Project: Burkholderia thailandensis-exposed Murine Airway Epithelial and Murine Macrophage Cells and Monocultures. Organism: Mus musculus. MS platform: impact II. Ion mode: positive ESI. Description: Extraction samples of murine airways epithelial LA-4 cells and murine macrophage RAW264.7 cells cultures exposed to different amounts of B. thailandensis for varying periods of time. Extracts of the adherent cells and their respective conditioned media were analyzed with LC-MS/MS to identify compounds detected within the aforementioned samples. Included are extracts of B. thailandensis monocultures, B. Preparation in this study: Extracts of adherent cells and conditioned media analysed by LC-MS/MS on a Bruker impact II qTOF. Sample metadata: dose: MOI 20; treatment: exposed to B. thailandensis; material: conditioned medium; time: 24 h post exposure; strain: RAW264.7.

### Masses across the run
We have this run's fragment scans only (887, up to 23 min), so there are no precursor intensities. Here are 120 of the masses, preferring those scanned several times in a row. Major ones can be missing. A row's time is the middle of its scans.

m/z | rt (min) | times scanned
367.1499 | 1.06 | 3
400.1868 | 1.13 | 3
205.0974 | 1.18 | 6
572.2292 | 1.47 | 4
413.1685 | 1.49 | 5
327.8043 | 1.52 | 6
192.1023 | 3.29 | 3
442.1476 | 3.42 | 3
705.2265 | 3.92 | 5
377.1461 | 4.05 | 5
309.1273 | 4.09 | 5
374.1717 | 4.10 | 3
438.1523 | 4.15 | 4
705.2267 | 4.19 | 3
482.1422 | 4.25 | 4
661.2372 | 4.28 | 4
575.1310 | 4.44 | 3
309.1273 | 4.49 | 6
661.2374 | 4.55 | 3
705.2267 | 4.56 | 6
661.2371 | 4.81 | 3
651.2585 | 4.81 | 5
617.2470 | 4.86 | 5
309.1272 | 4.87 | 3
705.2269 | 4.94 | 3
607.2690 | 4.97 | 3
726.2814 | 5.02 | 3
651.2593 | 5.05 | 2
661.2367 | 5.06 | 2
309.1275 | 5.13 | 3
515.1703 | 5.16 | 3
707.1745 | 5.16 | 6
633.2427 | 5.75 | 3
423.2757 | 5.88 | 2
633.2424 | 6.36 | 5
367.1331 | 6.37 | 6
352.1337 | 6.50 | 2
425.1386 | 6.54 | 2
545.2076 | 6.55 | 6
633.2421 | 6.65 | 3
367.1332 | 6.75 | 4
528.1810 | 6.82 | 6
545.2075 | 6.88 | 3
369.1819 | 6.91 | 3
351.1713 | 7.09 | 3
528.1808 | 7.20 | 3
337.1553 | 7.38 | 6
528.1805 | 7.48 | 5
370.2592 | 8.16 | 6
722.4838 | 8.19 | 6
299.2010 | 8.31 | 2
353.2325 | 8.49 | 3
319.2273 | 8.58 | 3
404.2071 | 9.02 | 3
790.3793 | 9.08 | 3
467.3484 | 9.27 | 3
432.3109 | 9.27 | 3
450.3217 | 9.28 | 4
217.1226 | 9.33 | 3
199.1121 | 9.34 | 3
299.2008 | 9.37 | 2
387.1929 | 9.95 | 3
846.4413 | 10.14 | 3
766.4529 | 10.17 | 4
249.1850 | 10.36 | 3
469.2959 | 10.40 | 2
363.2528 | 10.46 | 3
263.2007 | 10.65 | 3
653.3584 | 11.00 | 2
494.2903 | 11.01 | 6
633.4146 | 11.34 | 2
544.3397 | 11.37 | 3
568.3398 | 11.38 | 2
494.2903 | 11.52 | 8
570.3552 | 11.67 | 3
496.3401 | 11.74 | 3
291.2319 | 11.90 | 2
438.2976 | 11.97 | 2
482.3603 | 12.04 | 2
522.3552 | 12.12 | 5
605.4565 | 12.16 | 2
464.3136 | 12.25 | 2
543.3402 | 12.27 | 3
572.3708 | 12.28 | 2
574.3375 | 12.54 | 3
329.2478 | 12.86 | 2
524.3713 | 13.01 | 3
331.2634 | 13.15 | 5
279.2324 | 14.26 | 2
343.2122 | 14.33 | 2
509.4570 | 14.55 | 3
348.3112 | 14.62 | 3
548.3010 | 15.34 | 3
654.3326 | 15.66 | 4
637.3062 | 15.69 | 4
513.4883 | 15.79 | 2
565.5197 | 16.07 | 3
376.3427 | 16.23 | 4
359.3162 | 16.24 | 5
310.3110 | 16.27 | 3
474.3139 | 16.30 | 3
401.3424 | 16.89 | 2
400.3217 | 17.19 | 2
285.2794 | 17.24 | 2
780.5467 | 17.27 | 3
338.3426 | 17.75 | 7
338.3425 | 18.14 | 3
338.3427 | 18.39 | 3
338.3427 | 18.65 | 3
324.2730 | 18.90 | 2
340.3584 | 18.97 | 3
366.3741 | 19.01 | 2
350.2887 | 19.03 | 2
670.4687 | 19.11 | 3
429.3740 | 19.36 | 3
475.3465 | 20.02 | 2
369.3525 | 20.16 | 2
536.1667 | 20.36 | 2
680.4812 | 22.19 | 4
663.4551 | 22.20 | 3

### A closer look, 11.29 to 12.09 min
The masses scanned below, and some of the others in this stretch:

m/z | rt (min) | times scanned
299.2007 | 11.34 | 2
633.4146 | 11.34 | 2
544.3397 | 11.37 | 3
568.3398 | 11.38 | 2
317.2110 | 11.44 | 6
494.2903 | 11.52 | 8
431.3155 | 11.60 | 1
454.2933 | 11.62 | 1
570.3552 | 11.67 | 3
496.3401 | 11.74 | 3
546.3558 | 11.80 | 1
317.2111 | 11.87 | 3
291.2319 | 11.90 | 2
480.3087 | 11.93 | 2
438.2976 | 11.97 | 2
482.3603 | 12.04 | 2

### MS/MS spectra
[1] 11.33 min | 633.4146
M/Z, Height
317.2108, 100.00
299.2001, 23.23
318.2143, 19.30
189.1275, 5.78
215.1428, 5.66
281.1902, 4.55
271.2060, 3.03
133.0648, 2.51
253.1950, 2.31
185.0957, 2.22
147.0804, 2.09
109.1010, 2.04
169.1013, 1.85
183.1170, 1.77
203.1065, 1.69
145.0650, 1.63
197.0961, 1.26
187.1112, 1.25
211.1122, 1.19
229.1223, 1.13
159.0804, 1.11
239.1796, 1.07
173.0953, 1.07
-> Ion formula probably C40H57O6+.
Fragment ions:
- 317.2108 C20H29O3+
- 299.2001 C20H27O2+
- 281.1902 C20H25O+
- 215.1428 C15H19O+
- 189.1275 C13H17O+

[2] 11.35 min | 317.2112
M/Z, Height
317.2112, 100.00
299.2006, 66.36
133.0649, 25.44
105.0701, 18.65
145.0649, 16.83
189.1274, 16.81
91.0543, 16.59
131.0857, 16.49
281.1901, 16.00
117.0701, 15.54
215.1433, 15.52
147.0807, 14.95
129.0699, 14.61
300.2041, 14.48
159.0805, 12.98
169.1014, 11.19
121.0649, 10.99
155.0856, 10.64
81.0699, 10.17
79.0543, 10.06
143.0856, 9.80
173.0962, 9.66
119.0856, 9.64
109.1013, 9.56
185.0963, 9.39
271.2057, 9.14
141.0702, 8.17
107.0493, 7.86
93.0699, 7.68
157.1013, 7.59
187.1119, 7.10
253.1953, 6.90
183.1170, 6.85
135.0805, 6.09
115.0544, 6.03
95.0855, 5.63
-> Ion formula C20H29O3+; adduct and structure open.
Fragment ions:
- 317.2112 C20H29O3+ precursor
- 299.2006 C20H27O2+ (loss of H2O)
- 281.1901 C20H25O+ (loss of 2 H2O)
- 271.2057 C19H27O+ (loss of CH2O2)
- 253.1953 C19H25+ (loss of CH2O2 + H2O)
- 215.1433 C15H19O+
- 189.1274 C13H17O+
- 187.1119 C13H15O+
- 185.0963 C13H13O+
- 183.1170 C14H15+
- 173.0962 C12H13O+
- 169.1014 C13H13+
- 159.0805 C11H11O+
- 157.1013 C12H13+
- 155.0856 C12H11+
- 147.0807 C10H11O+
- 145.0649 C10H9O+
- 143.0856 C11H11+
- 141.0702 C11H9+
- 135.0805 C9H11O+
- 133.0649 C9H9O+
- 131.0857 C10H11+
- 129.0699 C10H9+
- 121.0649 C8H9O+
- 119.0856 C9H11+
- 117.0701 C9H9+
- 115.0544 C9H7+
- 109.1013 C8H13+
- 107.0493 C7H7O+
- 105.0701 C8H9+
- 95.0855 C7H11+
- 93.0699 C7H9+
- 91.0543 C7H7+
- 81.0699 C6H9+
- 79.0543 C6H7+

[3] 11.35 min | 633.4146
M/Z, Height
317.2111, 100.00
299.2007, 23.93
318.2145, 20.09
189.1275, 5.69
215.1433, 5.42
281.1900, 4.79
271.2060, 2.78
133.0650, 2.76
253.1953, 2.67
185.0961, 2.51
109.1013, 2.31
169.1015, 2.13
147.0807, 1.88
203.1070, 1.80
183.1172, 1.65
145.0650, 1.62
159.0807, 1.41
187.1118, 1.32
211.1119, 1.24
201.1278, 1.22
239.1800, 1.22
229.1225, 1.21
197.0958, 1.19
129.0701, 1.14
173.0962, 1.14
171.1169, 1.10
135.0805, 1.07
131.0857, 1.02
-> Ion formula probably C40H57O6+.
Fragment ions:
- 317.2111 C20H29O3+
- 299.2007 C20H27O2+
- 281.1900 C20H25O+
- 215.1433 C15H19O+
- 189.1275 C13H17O+

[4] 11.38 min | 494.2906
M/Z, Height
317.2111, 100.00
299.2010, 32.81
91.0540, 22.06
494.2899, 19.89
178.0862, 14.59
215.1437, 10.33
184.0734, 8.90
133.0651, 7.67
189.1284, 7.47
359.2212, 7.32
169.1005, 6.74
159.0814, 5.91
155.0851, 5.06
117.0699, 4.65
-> Formula candidates: C30H40NO5+ 0.84. The first would be C30H39NO5 as [M+H]+. If C30H40NO5+: fragments: 359.2212 C22H31O4+, 317.2111 C20H29O3+, 299.2010 C20H27O2+, 215.1437 C15H19O+, 189.1284 C13H17O+, 178.0862 C10H12NO2+, 169.1005 C13H13+, 159.0814 C11H11O+, 155.0851 C12H11+, 133.0651 C9H9O+, 117.0699 C9H9+, 91.0540 C7H7+. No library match.

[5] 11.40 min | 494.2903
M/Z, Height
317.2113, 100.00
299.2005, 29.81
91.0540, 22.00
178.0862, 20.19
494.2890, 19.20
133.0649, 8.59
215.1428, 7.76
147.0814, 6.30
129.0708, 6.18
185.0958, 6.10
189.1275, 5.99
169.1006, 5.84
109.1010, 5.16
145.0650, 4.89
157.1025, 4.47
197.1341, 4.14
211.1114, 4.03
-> Fragments with one fitting formula: 129.0708 C10H9+, 109.1010 C8H13+, 91.0540 C7H7+. Often a marker: 91.0540 (benzyl or tropylium); isomers are possible. Formula: undetermined. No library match.

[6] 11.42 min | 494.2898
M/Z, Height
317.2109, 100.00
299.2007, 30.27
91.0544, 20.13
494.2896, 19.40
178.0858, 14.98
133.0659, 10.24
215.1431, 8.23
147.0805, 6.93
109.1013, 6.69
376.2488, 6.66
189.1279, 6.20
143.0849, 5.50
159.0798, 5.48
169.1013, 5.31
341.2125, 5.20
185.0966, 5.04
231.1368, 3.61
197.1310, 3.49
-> Fragments with one fitting formula: 169.1013 C13H13+, 109.1013 C8H13+, 91.0544 C7H7+. Often a marker: 91.0544 (benzyl or tropylium); isomers are possible. Formula: undetermined. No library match.

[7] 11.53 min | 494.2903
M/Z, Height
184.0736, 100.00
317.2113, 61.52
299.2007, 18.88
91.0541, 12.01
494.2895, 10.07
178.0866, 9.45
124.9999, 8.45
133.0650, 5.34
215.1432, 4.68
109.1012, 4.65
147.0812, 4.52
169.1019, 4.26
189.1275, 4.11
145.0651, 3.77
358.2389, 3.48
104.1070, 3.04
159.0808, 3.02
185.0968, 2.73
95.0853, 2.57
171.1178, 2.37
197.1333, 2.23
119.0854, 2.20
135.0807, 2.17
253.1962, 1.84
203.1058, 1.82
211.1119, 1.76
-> Formula candidates: C30H40NO5+ 0.80. If C30H40NO5+: peaks explained: 317.2113 C20H29O3+, 299.2007 C20H27O2+, 215.1432 C15H19O+, 189.1275 C13H17O+, 178.0866 C10H12NO2+, 169.1019 C13H13+, 147.0812 C10H11O+, 133.0650 C9H9O+, 109.1012 C8H13+, 91.0541 C7H7+. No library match.

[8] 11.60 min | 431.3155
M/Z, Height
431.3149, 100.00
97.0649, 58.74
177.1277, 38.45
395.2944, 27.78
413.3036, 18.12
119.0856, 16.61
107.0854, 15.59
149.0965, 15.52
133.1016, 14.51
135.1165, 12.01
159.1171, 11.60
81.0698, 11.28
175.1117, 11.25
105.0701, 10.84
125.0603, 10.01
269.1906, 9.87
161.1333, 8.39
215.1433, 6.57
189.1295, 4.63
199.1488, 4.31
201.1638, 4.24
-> [M+H]+ of C27H42O4; best candidate, uncertain: CC(CCCC(C)C1CCC2C3C(O)CC4=CC(=O)CCC4(C)C3CCC12C)C(=O)O. Likely class: Steroids and steroid derivatives.
Structure candidates for C27H42O4 [M+H]+, most likely first:
- 56% CC(CCCC(C)C1CCC2C3C(O)CC4=CC(=O)CCC4(C)C3CCC12C)C(=O)O
- 7% CC12CCC(=O)C=C1CC(CCCCCCC(=O)O)C1C2CCC2(C)C1CCC2(C)O
- 37% something else
Fragment ions:
- 431.3149 C27H43O4+ precursor
- 395.2944 C27H39O2+ (loss of 2 H2O)
- 269.1906 C19H25O+
- 215.1433 C15H19O+
- 201.1638 C15H21+
- 199.1488 C15H19+
- 177.1277 C12H17O+
- 175.1117 C12H15O+
- 161.1333 C12H17+
- 159.1171 C12H15+
- 149.0965 C10H13O+
- 135.1165 C10H15+
- 133.1016 C10H13+
- 125.0603 C7H9O2+
- 119.0856 C9H11+
- 107.0854 C8H11+
- 105.0701 C8H9+
- 97.0649 C6H9O+
- 81.0698 C6H9+

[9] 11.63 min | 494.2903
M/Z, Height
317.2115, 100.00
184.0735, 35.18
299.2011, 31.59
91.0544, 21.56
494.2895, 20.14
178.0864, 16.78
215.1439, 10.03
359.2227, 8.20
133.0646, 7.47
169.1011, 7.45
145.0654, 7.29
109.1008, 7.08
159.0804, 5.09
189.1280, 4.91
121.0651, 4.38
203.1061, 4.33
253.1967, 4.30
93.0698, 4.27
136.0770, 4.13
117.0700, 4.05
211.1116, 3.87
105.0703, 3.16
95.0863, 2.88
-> Formula candidates: C30H40NO5+ 0.84. If C30H40NO5+: fragments: 359.2227 C22H31O4+, 317.2115 C20H29O3+, 299.2011 C20H27O2+, 215.1439 C15H19O+, 203.1061 C13H15O2+, 189.1280 C13H17O+, 178.0864 C10H12NO2+, 169.1011 C13H13+, 159.0804 C11H11O+, 145.0654 C10H9O+, 133.0646 C9H9O+, 121.0651 C8H9O+, 117.0700 C9H9+, 109.1008 C8H13+, 93.0698 C7H9+, 91.0544 C7H7+. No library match.

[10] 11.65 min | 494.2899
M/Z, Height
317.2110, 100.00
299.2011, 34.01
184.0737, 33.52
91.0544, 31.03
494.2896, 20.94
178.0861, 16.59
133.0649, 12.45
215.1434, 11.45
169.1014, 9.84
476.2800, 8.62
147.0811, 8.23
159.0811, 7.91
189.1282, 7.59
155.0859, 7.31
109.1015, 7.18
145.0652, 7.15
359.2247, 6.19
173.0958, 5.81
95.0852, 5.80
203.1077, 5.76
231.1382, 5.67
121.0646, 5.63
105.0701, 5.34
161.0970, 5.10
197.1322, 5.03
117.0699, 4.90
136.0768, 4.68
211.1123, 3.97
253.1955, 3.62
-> Formula only (level 4): ion C30H40NO5+; adduct uncertain.
Fragment ions:
- 494.2896 C30H40NO5+ precursor
- 476.2800 C30H38NO4+ (loss of H2O)
- 317.2110 C20H29O3+
- 299.2011 C20H27O2+
- 231.1382 C15H19O2+
- 215.1434 C15H19O+
- 203.1077 C13H15O2+
- 197.1322 C15H17+
- 189.1282 C13H17O+
- 178.0861 C10H12NO2+
- 173.0958 C12H13O+
- 169.1014 C13H13+
- 161.0970 C11H13O+
- 159.0811 C11H11O+
- 155.0859 C12H11+
- 147.0811 C10H11O+
- 145.0652 C10H9O+
- 136.0768 C8H10NO+
- 133.0649 C9H9O+
- 121.0646 C8H9O+
- 117.0699 C9H9+
- 109.1015 C8H13+
- 105.0701 C8H9+
- 95.0852 C7H11+
- 91.0544 C7H7+

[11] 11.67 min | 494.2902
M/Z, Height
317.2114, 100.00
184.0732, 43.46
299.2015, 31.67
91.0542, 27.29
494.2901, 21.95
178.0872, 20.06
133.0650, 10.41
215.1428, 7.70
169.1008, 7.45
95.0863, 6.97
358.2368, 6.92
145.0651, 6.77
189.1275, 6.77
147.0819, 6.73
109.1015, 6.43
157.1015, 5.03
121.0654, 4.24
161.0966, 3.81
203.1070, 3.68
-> Formula candidates: C30H40NO5+ 0.85. The first would be C30H39NO5 as [M+H]+. If C30H40NO5+: assigned product ions: 358.2368 C22H32NO3+, 317.2114 C20H29O3+, 299.2015 C20H27O2+, 215.1428 C15H19O+, 189.1275 C13H17O+, 178.0872 C10H12NO2+, 169.1008 C13H13+, 157.1015 C12H13+, 145.0651 C10H9O+, 133.0650 C9H9O+, 121.0654 C8H9O+, 109.1015 C8H13+, 95.0863 C7H11+, 91.0542 C7H7+. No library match.

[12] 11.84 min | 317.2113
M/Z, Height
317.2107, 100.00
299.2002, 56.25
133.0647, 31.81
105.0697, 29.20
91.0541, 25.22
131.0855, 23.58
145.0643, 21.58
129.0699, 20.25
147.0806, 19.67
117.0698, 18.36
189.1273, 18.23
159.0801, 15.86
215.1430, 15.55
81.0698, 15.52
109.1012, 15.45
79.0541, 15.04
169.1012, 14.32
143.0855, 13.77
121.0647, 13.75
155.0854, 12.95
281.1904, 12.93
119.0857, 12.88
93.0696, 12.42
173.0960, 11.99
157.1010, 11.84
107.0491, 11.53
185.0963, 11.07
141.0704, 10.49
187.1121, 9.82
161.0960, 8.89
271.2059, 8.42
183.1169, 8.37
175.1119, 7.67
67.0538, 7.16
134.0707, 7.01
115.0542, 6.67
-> [M+H]+ of C20H28O3; best candidate, uncertain: 15-deoxy-PGJ2, CCCCCC=CC=C1C(=O)C=CC1CC=CCCCC(=O)O.
Structure candidates, most likely first:
- 52% 15-deoxy-PGJ2, CCCCCC=CC=C1C(=O)C=CC1CC=CCCCC(=O)O as [M+H]+
- 29% Prostaglandin J2, CCCCCC(O)C=CC1C(=O)C=CC1CC=CCCCC(=O)O as [M+H-H2O]+
- 7% 15-deoxy-Delta(12,14)-prostaglandin A2, CCCCCC=CC=C1C=CC(=O)C1CC=CCCCC(=O)O as [M+H]+
- 12% something else
Fragment ions:
- 317.2107 C20H29O3+ precursor
- 299.2002 C20H27O2+ (loss of H2O)
- 281.1904 C20H25O+ (loss of 2 H2O)
- 271.2059 C19H27O+ (loss of CH2O2)
- 215.1430 C15H19O+
- 189.1273 C13H17O+
- 187.1121 C13H15O+
- 185.0963 C13H13O+
- 183.1169 C14H15+
- 175.1119 C12H15O+
- 173.0960 C12H13O+
- 169.1012 C13H13+
- 161.0960 C11H13O+
- 159.0801 C11H11O+
- 157.1010 C12H13+
- 155.0854 C12H11+
- 147.0806 C10H11O+
- 145.0643 C10H9O+
- 143.0855 C11H11+
- 141.0704 C11H9+
- 133.0647 C9H9O+
- 131.0855 C10H11+
- 129.0699 C10H9+
- 121.0647 C8H9O+
- 119.0857 C9H11+
- 117.0698 C9H9+
- 115.0542 C9H7+
- 109.1012 C8H13+
- 107.0491 C7H7O+
- 105.0697 C8H9+
- 93.0696 C7H9+
- 91.0541 C7H7+
- 81.0698 C6H9+
- 79.0541 C6H7+
- 67.0538 C5H7+

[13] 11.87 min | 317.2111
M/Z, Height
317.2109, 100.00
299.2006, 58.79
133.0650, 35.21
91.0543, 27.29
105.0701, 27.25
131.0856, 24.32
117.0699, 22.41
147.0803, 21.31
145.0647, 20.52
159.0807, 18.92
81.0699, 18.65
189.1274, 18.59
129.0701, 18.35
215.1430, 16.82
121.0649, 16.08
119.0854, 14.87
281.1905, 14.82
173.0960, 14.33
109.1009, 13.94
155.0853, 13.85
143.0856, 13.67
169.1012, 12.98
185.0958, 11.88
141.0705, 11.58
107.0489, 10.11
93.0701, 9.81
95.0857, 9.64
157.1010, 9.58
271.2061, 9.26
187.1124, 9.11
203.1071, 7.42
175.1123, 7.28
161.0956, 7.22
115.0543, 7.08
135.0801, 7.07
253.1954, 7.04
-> [M+H]+ of C20H28O3; best candidate, uncertain: 15-deoxy-PGJ2, CCCCCC=CC=C1C(=O)C=CC1CC=CCCCC(=O)O.
Structure candidates, most likely first:
- 50% 15-deoxy-PGJ2, CCCCCC=CC=C1C(=O)C=CC1CC=CCCCC(=O)O as [M+H]+
- 21% Prostaglandin J2, CCCCCC(O)C=CC1C(=O)C=CC1CC=CCCCC(=O)O as [M+H-H2O]+
- 7% 15-deoxy-Delta(12,14)-prostaglandin A2, CCCCCC=CC=C1C=CC(=O)C1CC=CCCCC(=O)O as [M+H]+
- 22% something else
Fragment ions:
- 317.2109 C20H29O3+ precursor
- 299.2006 C20H27O2+ (loss of H2O)
- 281.1905 C20H25O+ (loss of 2 H2O)
- 271.2061 C19H27O+ (loss of CH2O2)
- 253.1954 C19H25+ (loss of CH2O2 + H2O)
- 215.1430 C15H19O+
- 203.1071 C13H15O2+
- 189.1274 C13H17O+
- 187.1124 C13H15O+
- 185.0958 C13H13O+
- 175.1123 C12H15O+
- 173.0960 C12H13O+
- 169.1012 C13H13+
- 161.0956 C11H13O+
- 159.0807 C11H11O+
- 157.1010 C12H13+
- 155.0853 C12H11+
- 147.0803 C10H11O+
- 145.0647 C10H9O+
- 143.0856 C11H11+
- 141.0705 C11H9+
- 135.0801 C9H11O+
- 133.0650 C9H9O+
- 131.0856 C10H11+
- 129.0701 C10H9+
- 121.0649 C8H9O+
- 119.0854 C9H11+
- 117.0699 C9H9+
- 115.0543 C9H7+
- 109.1009 C8H13+
- 107.0489 C7H7O+
- 105.0701 C8H9+
- 95.0857 C7H11+
- 93.0701 C7H9+
- 91.0543 C7H7+
- 81.0699 C6H9+

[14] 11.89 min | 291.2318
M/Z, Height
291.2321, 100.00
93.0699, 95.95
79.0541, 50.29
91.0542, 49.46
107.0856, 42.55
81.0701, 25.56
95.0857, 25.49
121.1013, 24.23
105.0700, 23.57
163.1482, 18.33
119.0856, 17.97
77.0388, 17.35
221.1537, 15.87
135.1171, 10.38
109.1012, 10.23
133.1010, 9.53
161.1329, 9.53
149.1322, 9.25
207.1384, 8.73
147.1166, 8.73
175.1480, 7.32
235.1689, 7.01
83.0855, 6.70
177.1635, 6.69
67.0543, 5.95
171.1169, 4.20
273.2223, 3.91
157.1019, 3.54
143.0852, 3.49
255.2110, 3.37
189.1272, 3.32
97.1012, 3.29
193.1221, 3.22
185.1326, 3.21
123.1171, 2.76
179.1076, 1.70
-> Ion formula C19H31O2+; adduct and structure open. Likely class: Fatty Acyls.
Fragment ions:
- 291.2321 C19H31O2+ precursor
- 273.2223 C19H29O+ (loss of H2O)
- 235.1689 C15H23O2+ (loss of C4H8)
- 221.1537 C14H21O2+ (loss of C5H10)
- 207.1384 C13H19O2+ (loss of C6H12)
- 177.1635 C13H21+
- 175.1480 C13H19+
- 163.1482 C12H19+
- 161.1329 C12H17+
- 149.1322 C11H17+
- 147.1166 C11H15+
- 135.1171 C10H15+
- 133.1010 C10H13+
- 121.1013 C9H13+
- 119.0856 C9H11+
- 109.1012 C8H13+
- 107.0856 C8H11+
- 105.0700 C8H9+
- 95.0857 C7H11+
- 93.0699 C7H9+
- 91.0542 C7H7+
- 83.0855 C6H11+
- 81.0701 C6H9+
- 79.0541 C6H7+
- 77.0388 C6H5+
- 67.0543 C5H7+

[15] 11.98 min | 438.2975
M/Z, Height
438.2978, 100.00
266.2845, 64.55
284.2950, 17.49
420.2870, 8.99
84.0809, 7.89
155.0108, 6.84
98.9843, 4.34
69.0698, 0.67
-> Lipid LPE O-16:1 (C21H44NO6P, [M+H]+), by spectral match. Class: ether lysophosphatidylethanolamine.
Fragment ions:
- 438.2978 C21H45NO6P+ precursor
- 420.2870 C21H43NO5P+ (loss of H2O)
- 284.2950 C18H38NO+
- 266.2845 C18H36N+
- 155.0108 C3H8O5P+
- 98.9843 H4O4P+
- 84.0809 C5H10N+

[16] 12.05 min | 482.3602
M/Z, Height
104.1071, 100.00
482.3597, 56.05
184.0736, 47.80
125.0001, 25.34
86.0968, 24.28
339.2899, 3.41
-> Likely the lipid LPC O-16:0 (C24H52NO6P, [M+H]+).
Fragment ions:
- 482.3597 C24H53NO6P+ precursor
- 184.0736 C5H15NO4P+
- 125.0001 C2H6O4P+
- 104.1071 C5H14NO+
- 86.0968 C5H12N+

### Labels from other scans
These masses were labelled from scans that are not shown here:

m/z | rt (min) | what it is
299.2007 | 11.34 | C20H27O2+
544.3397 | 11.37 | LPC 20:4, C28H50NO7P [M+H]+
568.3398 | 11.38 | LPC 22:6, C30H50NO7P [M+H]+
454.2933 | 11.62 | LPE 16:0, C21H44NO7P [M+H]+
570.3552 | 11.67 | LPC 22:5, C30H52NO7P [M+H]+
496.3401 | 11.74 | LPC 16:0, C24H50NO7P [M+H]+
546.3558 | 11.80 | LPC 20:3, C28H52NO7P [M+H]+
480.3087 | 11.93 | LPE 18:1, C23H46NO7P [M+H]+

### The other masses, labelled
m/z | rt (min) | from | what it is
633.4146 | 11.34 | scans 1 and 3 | tentatively C40H57O6+
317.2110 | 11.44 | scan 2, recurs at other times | C20H29O3+ (perhaps background, or a peak's tail)
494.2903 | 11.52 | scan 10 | C30H40NO5+
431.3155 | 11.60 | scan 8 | tentatively CC(CCCC(C)C1CCC2C3C(O)CC4=CC(=O)CCC4(C)C3CCC12C)C(=O)O, C27H42O4 [M+H]+
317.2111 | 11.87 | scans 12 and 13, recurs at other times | tentatively 15-deoxy-PGJ2, C20H28O3 [M+H]+ (perhaps background, or a peak's tail)
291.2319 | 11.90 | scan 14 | C19H31O2+
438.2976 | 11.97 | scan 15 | putatively LPE O-16:1, C21H44NO6P [M+H]+
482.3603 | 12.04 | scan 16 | likely LPC O-16:0, C24H52NO6P [M+H]+